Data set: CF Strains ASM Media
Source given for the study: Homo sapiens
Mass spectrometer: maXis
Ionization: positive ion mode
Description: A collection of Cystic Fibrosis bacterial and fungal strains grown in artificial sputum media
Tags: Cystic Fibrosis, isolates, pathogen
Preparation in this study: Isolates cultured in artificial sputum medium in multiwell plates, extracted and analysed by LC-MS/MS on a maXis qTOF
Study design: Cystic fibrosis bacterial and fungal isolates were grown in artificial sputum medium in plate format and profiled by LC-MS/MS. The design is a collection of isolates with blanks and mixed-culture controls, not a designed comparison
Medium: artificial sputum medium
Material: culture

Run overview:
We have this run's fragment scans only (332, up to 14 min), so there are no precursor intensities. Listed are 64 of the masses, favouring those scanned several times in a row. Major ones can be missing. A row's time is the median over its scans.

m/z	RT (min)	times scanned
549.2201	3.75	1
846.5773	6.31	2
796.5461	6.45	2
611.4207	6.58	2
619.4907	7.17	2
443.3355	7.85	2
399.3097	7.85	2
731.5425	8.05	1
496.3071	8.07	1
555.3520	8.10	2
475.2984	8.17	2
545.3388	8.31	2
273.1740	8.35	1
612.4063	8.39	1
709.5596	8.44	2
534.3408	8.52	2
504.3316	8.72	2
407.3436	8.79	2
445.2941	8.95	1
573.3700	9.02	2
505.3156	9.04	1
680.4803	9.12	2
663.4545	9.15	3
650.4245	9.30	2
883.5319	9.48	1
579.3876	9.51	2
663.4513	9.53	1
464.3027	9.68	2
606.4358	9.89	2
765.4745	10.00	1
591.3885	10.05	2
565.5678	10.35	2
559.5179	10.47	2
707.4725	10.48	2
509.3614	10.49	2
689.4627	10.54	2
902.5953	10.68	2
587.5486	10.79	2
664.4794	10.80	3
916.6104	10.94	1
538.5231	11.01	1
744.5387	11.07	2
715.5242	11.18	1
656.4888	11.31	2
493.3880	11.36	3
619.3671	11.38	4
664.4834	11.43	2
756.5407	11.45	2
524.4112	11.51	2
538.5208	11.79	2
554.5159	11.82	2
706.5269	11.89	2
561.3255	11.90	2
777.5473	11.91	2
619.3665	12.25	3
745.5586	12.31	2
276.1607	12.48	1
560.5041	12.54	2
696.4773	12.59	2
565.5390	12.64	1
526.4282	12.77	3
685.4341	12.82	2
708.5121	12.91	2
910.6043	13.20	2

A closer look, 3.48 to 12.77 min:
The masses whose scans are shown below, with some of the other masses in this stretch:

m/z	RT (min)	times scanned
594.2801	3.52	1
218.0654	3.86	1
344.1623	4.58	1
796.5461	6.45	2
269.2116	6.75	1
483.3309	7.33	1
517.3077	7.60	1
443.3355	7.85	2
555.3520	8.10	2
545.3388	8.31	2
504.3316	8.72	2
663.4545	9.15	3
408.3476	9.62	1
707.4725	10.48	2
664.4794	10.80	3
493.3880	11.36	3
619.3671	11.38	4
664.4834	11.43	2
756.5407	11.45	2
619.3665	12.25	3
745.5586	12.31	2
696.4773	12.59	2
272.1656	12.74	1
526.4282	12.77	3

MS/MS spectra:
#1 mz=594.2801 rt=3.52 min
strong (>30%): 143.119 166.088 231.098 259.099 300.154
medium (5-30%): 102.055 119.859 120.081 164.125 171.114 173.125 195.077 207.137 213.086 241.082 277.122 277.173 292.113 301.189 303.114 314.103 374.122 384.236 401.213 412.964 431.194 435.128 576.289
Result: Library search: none. Formula: undetermined. Small ions: 143.119 C7H15N2O+, 120.081 C8H10N+, 102.055 C4H8NO2+.

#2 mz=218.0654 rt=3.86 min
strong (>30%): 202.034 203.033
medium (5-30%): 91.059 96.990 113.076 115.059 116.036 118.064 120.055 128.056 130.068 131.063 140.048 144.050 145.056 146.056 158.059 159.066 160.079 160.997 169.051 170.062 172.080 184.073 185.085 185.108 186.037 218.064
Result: Ion formula probably C12H12NOS+. This scan alone may not settle the call. Much of the strong signal is not assigned to this ion.

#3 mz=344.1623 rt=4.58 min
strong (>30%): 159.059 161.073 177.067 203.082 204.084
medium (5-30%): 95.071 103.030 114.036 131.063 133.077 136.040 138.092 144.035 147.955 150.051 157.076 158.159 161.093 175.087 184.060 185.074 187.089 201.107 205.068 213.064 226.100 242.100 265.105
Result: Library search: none. Formula: undetermined.

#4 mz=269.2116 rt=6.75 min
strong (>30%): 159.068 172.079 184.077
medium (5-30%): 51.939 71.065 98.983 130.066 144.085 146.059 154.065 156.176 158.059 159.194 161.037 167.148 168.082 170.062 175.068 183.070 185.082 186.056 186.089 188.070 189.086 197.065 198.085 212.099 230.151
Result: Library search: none. Formula: undetermined.

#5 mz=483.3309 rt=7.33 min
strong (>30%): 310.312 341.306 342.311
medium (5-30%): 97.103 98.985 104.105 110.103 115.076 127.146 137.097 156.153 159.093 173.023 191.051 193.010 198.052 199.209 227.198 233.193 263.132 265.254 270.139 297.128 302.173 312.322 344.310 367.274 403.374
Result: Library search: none. Formula: undetermined. Losses from the precursor: SO3 to 403.374. Small ions: 137.097 C9H13O+, 115.076 C6H11O2+.

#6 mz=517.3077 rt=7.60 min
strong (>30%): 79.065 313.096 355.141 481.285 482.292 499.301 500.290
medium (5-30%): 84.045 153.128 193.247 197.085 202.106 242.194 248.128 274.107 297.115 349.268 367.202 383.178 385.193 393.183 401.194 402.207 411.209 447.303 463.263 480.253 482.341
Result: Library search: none. Formula: undetermined. Losses from the precursor: 2 H2O to 481.285. Small ions: 84.045 C4H6NO+.

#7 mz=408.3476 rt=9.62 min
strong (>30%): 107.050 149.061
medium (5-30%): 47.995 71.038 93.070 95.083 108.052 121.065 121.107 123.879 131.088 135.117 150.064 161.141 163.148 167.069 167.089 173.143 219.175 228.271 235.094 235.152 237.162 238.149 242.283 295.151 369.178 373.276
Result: Ion formula probably C25H46NO3+.
Annotated peaks: 93.070 C7H9+; 107.050 C7H7O+; 121.065 C8H9O+; 135.117 C10H15+; 163.148 C12H19+; 219.175 C15H23O+; 242.283 C16H36N+

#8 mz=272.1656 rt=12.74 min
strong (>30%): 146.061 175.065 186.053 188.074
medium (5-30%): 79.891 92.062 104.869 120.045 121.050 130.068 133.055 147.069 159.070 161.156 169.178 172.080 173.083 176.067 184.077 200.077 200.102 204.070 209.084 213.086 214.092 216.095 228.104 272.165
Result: C17H22NO2+; most likely C17H21NO2 as [M+H]+. No structure assigned. Much of the strong signal is not assigned to this ion.

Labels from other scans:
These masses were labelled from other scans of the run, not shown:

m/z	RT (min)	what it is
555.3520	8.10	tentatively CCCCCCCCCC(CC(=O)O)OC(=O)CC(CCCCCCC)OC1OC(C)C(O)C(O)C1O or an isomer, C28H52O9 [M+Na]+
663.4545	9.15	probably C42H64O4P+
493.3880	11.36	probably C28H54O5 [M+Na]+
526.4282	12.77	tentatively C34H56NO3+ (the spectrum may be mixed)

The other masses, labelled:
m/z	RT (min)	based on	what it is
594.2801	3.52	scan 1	unlabelled
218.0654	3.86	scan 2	tentatively C12H12NOS+ (the spectrum may be mixed)
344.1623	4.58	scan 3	unlabelled
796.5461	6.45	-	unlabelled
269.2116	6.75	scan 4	unlabelled
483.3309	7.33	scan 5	unlabelled
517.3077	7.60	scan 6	unlabelled
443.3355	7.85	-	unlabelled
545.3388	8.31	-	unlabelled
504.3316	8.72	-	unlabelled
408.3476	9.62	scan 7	tentatively C25H46NO3+
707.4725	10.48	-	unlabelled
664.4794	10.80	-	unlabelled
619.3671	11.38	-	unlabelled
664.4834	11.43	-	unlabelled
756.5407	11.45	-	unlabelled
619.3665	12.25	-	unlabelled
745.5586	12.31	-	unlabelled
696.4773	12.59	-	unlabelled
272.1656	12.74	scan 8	probably C17H21NO2 [M+H]+ (the spectrum may be mixed)